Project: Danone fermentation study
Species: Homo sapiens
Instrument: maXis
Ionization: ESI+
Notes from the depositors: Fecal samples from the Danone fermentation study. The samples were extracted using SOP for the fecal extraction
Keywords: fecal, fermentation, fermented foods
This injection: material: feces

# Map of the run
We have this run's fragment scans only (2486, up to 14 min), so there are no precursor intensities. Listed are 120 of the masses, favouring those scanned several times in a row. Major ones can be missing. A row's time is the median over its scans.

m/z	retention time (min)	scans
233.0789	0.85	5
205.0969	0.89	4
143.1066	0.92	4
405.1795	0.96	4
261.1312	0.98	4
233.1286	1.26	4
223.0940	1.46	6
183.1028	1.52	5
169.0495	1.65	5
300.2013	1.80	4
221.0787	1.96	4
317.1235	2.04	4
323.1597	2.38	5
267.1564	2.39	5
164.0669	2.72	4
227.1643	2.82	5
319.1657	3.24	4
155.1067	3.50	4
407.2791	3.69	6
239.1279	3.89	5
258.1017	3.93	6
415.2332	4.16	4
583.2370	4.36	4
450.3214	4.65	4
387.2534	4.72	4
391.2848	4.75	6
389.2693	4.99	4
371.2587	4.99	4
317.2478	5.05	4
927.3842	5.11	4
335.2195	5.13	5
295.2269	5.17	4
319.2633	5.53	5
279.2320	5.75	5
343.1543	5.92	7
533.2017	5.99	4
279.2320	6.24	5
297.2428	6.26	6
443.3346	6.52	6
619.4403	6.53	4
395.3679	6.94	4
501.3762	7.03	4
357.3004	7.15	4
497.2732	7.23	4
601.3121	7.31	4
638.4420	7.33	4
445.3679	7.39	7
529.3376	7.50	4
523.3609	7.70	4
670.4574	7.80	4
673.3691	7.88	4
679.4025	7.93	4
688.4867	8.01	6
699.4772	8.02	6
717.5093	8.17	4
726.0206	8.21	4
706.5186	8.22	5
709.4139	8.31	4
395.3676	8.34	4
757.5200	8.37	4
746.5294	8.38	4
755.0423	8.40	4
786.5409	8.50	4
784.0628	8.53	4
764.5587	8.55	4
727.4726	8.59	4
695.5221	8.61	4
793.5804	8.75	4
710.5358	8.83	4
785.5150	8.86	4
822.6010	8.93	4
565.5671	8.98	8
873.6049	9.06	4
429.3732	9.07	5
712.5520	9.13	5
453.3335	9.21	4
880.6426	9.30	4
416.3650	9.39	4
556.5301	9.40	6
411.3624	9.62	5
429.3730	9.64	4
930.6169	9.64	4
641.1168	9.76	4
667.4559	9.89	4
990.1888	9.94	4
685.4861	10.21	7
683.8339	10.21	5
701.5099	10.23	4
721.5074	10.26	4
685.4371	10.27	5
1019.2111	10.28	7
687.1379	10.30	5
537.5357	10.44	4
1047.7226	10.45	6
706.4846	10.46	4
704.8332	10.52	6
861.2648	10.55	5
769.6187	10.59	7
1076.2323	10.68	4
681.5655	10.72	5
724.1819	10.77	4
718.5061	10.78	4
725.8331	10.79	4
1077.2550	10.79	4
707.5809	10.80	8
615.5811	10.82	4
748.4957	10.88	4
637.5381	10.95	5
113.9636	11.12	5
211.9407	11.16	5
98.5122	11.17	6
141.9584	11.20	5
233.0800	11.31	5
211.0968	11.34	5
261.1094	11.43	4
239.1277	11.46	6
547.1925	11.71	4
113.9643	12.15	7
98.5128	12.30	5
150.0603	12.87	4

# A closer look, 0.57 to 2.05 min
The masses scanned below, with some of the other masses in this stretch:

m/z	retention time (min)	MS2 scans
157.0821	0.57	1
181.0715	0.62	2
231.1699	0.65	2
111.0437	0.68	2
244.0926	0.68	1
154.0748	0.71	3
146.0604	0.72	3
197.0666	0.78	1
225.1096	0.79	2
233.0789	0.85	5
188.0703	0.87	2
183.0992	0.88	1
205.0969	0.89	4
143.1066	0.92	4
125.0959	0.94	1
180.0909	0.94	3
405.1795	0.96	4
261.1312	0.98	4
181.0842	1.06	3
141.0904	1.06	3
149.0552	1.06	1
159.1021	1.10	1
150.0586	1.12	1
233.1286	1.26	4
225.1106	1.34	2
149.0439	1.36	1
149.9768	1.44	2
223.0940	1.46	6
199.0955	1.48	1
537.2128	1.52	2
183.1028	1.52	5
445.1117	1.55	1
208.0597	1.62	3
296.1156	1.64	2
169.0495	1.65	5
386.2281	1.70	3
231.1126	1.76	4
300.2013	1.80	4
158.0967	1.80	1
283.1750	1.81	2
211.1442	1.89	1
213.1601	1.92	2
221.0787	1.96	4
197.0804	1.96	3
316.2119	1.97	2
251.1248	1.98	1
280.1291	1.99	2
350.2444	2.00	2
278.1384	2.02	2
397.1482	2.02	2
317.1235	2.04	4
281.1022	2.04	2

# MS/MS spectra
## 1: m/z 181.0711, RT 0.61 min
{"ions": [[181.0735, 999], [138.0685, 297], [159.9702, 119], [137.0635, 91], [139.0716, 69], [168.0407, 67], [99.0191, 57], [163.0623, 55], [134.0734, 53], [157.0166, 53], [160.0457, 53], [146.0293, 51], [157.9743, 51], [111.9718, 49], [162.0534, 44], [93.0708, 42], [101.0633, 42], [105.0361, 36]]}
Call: Small ions: 99.0191 C3H3N2O2+. No confident formula. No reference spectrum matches.

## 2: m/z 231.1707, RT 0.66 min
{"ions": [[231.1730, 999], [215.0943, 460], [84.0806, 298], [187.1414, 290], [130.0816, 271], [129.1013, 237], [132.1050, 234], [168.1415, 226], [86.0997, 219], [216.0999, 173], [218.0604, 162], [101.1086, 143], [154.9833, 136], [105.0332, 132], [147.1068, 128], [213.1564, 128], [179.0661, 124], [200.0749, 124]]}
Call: Small ions: 84.0806 C5H10N+. No confident formula. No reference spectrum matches.

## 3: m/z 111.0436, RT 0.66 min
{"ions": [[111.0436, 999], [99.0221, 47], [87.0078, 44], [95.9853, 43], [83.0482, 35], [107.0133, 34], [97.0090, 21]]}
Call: Tentative composition C6H7O2+. A better scan would help confirm this.

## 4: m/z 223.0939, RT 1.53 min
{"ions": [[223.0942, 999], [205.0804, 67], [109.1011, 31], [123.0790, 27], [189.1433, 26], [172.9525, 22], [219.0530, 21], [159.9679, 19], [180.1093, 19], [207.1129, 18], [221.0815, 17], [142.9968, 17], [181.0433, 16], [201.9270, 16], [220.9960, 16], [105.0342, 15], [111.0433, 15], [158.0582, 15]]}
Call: Tentative composition C10H16NaO4+. A better scan would help confirm this.

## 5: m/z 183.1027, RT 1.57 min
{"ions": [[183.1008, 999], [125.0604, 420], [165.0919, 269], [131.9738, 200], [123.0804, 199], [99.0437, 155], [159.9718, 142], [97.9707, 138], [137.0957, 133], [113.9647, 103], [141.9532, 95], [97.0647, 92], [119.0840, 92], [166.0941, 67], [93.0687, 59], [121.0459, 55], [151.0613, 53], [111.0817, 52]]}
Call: Precursor loses H2O to 165.0919, C2H4O2 to 123.0804. Small ions: 137.0957 C9H13O+, 123.0804 C8H11O+, 99.0437 C5H7O2+, 97.0647 C6H9O+. No confident formula. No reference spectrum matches.

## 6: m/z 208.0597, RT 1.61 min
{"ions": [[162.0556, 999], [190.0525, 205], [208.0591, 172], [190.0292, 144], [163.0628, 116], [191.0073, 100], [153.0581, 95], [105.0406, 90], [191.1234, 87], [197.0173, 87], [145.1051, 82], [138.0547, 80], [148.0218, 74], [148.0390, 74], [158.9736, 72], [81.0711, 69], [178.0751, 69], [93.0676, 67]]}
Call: Likely formula C10H9NO4 ([M+H]+, ion C10H10NO4+). A better scan would help confirm this.
Peaks: m/z 138.0547 C7H8NO2+ (C3H2O2 lost); m/z 148.0390 C8H6NO2+ (C2H4O2 lost); m/z 162.0556 C9H8NO2+ (CH2O2 lost); m/z 163.0628 C9H9NO2+•; m/z 208.0591 C10H10NO4+ (precursor)
Chance of each structure for C10H9NO4 [M+H]+: 2-(6-hydroxy-2-oxo-1,3-dihydroindol-3-yl)acetic acid, O=C(O)CC1C(=O)Nc2cc(O)ccc21 0.06; 2-(7-hydroxy-2-oxo-1,3-dihydroindol-3-yl)acetic acid, O=C(O)CC1C(=O)Nc2c(O)cccc21 0.06; 2-(5-hydroxy-2-oxo-1,3-dihydroindol-3-yl)acetic acid, O=C(O)CC1C(=O)Nc2ccc(O)cc21 (in silico) 0.04; other 0.84

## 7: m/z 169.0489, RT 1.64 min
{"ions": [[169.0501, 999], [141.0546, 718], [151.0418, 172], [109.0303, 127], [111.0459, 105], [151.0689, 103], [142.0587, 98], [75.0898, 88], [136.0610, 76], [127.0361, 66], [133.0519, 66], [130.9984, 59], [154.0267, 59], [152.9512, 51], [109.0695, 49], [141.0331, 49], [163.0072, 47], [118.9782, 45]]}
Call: Ion formula C8H9O4+; adduct and structure open. A better scan would help confirm this.

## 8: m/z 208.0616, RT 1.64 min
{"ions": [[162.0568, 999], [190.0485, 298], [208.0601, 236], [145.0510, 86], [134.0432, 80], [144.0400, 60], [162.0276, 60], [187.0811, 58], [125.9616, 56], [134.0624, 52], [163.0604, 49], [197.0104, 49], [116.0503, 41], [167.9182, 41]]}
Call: Precursor loses CH2O2 to 162.0568. No confident formula. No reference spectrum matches.

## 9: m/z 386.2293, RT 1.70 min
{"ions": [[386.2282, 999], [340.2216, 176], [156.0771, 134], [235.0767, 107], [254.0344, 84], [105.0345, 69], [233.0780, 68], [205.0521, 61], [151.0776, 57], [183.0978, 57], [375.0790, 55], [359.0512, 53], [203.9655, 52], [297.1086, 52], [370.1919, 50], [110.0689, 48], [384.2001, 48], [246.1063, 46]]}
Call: Small ions: 156.0771 C6H10N3O2+. No confident formula. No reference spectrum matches.

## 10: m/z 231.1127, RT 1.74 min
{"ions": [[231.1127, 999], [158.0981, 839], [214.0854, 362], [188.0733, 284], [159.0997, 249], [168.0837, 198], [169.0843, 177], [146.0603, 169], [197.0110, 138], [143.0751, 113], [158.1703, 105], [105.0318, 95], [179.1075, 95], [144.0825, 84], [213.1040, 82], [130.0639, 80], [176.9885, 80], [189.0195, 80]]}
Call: Likely formula C13H14N2O2 ([M+H]+, ion C13H15N2O2+). Some main peaks are unassigned, so the spectrum may be mixed.

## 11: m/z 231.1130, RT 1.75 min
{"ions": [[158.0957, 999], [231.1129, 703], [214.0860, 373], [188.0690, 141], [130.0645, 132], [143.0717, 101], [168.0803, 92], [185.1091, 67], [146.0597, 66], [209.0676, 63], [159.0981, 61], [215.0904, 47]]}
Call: Likely Tetrahydroharman-3-carboxylic acid, CC1NC(C(=O)O)Cc2c1[nH]c1ccccc21 (C13H14N2O2, [M+H]+). Class: Harmala alkaloids. A better scan would help confirm this.
Peaks: m/z 130.0645 C9H8N+ indolylmethyl (quinolinium); m/z 146.0597 C9H8NO+ (C4H7NO lost); m/z 158.0957 C11H12N+ (C2H3NO2 lost); m/z 168.0803 C12H10N+ (CH5NO2 lost); m/z 214.0860 C13H12NO2+ (NH3 lost); m/z 231.1129 C13H15N2O2+ (precursor)
Chance of each structure for C13H14N2O2 [M+H]+: Tetrahydroharman-3-carboxylic acid, CC1NC(C(=O)O)Cc2c1[nH]c1ccccc21 0.80; other 0.20

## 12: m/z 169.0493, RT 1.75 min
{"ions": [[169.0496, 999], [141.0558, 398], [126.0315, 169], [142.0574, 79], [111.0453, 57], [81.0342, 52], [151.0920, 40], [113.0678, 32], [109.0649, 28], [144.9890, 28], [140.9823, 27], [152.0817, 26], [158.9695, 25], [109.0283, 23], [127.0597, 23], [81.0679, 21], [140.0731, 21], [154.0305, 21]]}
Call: Likely formula C8H8O4 ([M+H]+, ion C8H9O4+).

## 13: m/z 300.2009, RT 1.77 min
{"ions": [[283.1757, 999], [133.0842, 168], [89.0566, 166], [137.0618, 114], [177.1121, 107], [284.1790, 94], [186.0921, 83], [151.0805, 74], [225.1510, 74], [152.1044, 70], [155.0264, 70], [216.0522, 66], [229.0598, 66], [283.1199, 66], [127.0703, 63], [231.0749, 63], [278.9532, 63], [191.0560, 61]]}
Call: [M+NH4]+ of C12H26O7; best candidate, uncertain: Hexaethylene glycol, OCCOCCOCCOCCOCCOCCO. A better scan would help confirm this.
Peaks: m/z 283.1757 C12H27O7+ (NH3 lost)
Chance of each structure for C12H26O7 [M+NH4]+: Hexaethylene glycol, OCCOCCOCCOCCOCCOCCO 0.54; other 0.46

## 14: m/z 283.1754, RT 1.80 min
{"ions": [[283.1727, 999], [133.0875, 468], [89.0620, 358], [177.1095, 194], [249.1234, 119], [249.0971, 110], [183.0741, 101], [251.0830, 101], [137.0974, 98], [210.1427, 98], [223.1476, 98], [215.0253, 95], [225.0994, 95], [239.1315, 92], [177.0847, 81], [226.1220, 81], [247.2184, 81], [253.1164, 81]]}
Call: Elutes with scan 13, and together they fit one molecule, C12H26O7, as [M+NH4]+ there and [M+H]+ here. From this scan alone: No confident formula. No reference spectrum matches.

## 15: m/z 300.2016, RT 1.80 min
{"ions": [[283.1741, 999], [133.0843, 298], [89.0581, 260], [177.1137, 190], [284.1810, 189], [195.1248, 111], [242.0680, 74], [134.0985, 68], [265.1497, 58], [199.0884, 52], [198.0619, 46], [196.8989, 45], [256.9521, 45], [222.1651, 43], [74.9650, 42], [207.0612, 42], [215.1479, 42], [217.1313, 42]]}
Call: [M+NH4]+ of C12H26O7; best candidate, uncertain: Hexaethylene glycol, OCCOCCOCCOCCOCCOCCO. A better scan would help confirm this.
Peaks: m/z 195.1248 C11H17NO2+•; m/z 283.1741 C12H27O7+ (NH3 lost)
Chance of each structure for C12H26O7 [M+NH4]+: Hexaethylene glycol, OCCOCCOCCOCCOCCOCCO 0.54; other 0.46

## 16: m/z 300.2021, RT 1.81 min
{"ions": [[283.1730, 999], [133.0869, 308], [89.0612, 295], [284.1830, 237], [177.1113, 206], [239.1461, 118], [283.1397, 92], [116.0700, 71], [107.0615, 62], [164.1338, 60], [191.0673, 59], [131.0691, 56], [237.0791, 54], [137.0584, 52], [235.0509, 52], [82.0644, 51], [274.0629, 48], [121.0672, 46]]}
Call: Tentative composition C12H30NO7+. A better scan would help confirm this.

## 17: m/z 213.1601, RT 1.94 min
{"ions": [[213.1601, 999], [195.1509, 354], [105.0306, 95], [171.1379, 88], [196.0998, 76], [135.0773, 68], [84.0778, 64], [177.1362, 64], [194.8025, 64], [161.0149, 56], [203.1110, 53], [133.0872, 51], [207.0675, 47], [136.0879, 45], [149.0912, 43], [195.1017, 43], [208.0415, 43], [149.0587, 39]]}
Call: Tentative composition C11H21N2O2+.

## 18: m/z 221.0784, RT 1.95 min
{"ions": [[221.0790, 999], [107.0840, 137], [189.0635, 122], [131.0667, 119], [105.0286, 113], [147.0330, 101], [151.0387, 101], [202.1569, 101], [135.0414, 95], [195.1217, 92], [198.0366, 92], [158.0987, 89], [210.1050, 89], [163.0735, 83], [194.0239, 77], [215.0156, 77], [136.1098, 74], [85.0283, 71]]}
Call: Tentative composition C10H14NaO4+.

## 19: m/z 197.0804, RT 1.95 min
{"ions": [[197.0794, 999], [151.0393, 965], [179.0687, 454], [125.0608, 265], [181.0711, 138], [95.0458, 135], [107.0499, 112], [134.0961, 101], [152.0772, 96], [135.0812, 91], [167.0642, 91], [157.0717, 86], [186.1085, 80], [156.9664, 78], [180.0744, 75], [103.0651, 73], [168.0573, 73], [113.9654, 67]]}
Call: Tentative composition C10H13O4+.

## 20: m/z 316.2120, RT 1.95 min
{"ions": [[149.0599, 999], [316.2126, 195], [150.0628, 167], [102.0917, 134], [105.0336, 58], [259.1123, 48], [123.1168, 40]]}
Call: Likely formula C16H29NO5 ([M+H]+, ion C16H30NO5+). A better scan would help confirm this.
Peaks: m/z 102.0917 C5H12NO+; m/z 105.0336 C7H5O+; m/z 123.1168 C9H15+; m/z 149.0599 C9H9O2+; m/z 316.2126 C16H30NO5+ (precursor)
Chance of each structure for C16H29NO5 [M+H]+: COC(=O)CCC(=O)OCCN1C(C)(C)CC(O)CC1(C)C 0.17; COC(=O)CCC(=O)OC1CC(C)(C)N(CCO)C(C)(C)C1 (in silico) 0.04; other 0.79

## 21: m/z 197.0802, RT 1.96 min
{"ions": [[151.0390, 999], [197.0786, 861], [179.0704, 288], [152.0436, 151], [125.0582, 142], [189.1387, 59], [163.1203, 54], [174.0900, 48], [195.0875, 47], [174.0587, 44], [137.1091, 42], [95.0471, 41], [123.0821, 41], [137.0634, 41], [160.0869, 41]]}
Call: Precursor loses H2O to 179.0704, C2H6O to 151.0390. Formula candidates: C10H13O4+ 0.33. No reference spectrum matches.

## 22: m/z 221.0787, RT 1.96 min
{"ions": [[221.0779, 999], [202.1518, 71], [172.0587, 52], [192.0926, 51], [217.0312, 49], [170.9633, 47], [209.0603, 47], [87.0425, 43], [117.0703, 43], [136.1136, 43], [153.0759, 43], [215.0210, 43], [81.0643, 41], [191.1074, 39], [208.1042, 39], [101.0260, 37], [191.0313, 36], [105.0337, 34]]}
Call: Tentative composition C10H14NaO4+. A better scan would help confirm this.

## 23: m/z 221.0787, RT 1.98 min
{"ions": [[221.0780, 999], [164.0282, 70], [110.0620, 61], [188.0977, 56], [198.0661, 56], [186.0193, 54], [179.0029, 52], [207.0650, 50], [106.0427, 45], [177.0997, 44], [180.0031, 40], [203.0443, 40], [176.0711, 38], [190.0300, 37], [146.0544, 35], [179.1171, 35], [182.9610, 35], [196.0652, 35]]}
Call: Tentative composition C10H14NaO4+. A better scan would help confirm this.

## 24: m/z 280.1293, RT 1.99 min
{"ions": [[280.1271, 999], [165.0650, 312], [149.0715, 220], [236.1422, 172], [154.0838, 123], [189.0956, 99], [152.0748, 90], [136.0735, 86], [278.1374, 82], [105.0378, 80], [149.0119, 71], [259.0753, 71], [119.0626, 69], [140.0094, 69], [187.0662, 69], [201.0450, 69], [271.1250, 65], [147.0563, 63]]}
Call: No confident formula. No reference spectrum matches.

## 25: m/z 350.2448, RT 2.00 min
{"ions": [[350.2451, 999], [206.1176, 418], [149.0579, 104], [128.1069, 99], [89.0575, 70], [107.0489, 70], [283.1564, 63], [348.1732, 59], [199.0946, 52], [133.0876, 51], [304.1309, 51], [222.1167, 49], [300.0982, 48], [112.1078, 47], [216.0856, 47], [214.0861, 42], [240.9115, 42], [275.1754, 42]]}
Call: Small ions: 128.1069 C7H14NO+, 107.0489 C7H7O+. No confident formula. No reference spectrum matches.

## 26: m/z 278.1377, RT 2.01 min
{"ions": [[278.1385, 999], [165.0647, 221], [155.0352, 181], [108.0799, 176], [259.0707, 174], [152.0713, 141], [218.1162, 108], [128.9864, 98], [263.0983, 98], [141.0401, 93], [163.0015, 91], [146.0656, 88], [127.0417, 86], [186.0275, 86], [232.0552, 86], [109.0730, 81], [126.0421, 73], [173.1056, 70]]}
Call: Precursor loses C2H4O2 to 218.1162. No confident formula. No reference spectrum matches.

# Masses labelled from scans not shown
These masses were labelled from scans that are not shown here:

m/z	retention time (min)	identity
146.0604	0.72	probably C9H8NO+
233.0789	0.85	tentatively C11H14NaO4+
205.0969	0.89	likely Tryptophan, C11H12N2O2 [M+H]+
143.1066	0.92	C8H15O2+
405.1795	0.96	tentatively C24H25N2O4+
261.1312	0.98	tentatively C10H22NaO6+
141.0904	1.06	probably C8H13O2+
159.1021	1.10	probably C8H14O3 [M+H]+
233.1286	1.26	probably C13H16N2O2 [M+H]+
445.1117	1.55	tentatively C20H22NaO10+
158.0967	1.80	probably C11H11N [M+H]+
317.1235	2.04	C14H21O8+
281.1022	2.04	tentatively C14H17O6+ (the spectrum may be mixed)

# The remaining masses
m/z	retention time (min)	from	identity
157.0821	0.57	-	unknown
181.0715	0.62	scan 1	unknown
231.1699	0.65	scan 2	unknown
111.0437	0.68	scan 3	tentatively C6H7O2+
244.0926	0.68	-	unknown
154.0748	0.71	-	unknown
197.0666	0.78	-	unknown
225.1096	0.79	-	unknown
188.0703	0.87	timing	probably [M+H-NH3]+ of the molecule that gives 205.0969 (likely Tryptophan)
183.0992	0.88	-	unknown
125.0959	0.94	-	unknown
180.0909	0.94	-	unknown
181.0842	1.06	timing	probably [M+Na]+ of the molecule that gives 159.1021 (C8H14O3)
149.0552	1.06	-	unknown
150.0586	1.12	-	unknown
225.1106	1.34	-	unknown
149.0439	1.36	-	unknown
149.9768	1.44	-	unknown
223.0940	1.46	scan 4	tentatively C10H16NaO4+
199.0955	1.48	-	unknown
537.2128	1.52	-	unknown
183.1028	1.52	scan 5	unknown
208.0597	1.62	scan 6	probably C10H9NO4 [M+H]+
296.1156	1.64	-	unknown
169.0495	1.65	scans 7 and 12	probably C8H8O4 [M+H]+
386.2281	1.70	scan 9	unknown
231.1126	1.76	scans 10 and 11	likely Tetrahydroharman-3-carboxylic acid, C13H14N2O2 [M+H]+
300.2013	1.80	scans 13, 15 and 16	tentatively Hexaethylene glycol, C12H26O7 [M+NH4]+, usually a lab contaminant
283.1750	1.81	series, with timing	probably [M+H]+ of the molecule that gives 300.2013 (tentatively Hexaethylene glycol), usually a lab contaminant
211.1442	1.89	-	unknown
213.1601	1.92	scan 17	tentatively C11H21N2O2+
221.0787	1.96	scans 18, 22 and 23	tentatively C10H14NaO4+
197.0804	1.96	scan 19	tentatively C10H13O4+
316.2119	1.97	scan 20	probably C16H29NO5 [M+H]+
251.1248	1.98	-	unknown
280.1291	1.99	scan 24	unknown
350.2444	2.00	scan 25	unknown
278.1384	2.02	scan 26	unknown
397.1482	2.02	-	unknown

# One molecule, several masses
- At 0.89 min, 2 masses probably come from one molecule, likely Tryptophan (C11H12N2O2): 205.0969 [M+H]+ and 188.0703 [M+H-NH3]+.
- At 1.10 min, 2 masses probably come from one molecule, C8H14O3: 159.1021 [M+H]+ and 181.0842 [M+Na]+.
- At 1.80 min, 2 masses probably come from one molecule, tentatively Hexaethylene glycol (C12H26O7), usually a lab contaminant: 300.2013 [M+NH4]+ and 283.1750 [M+H]+.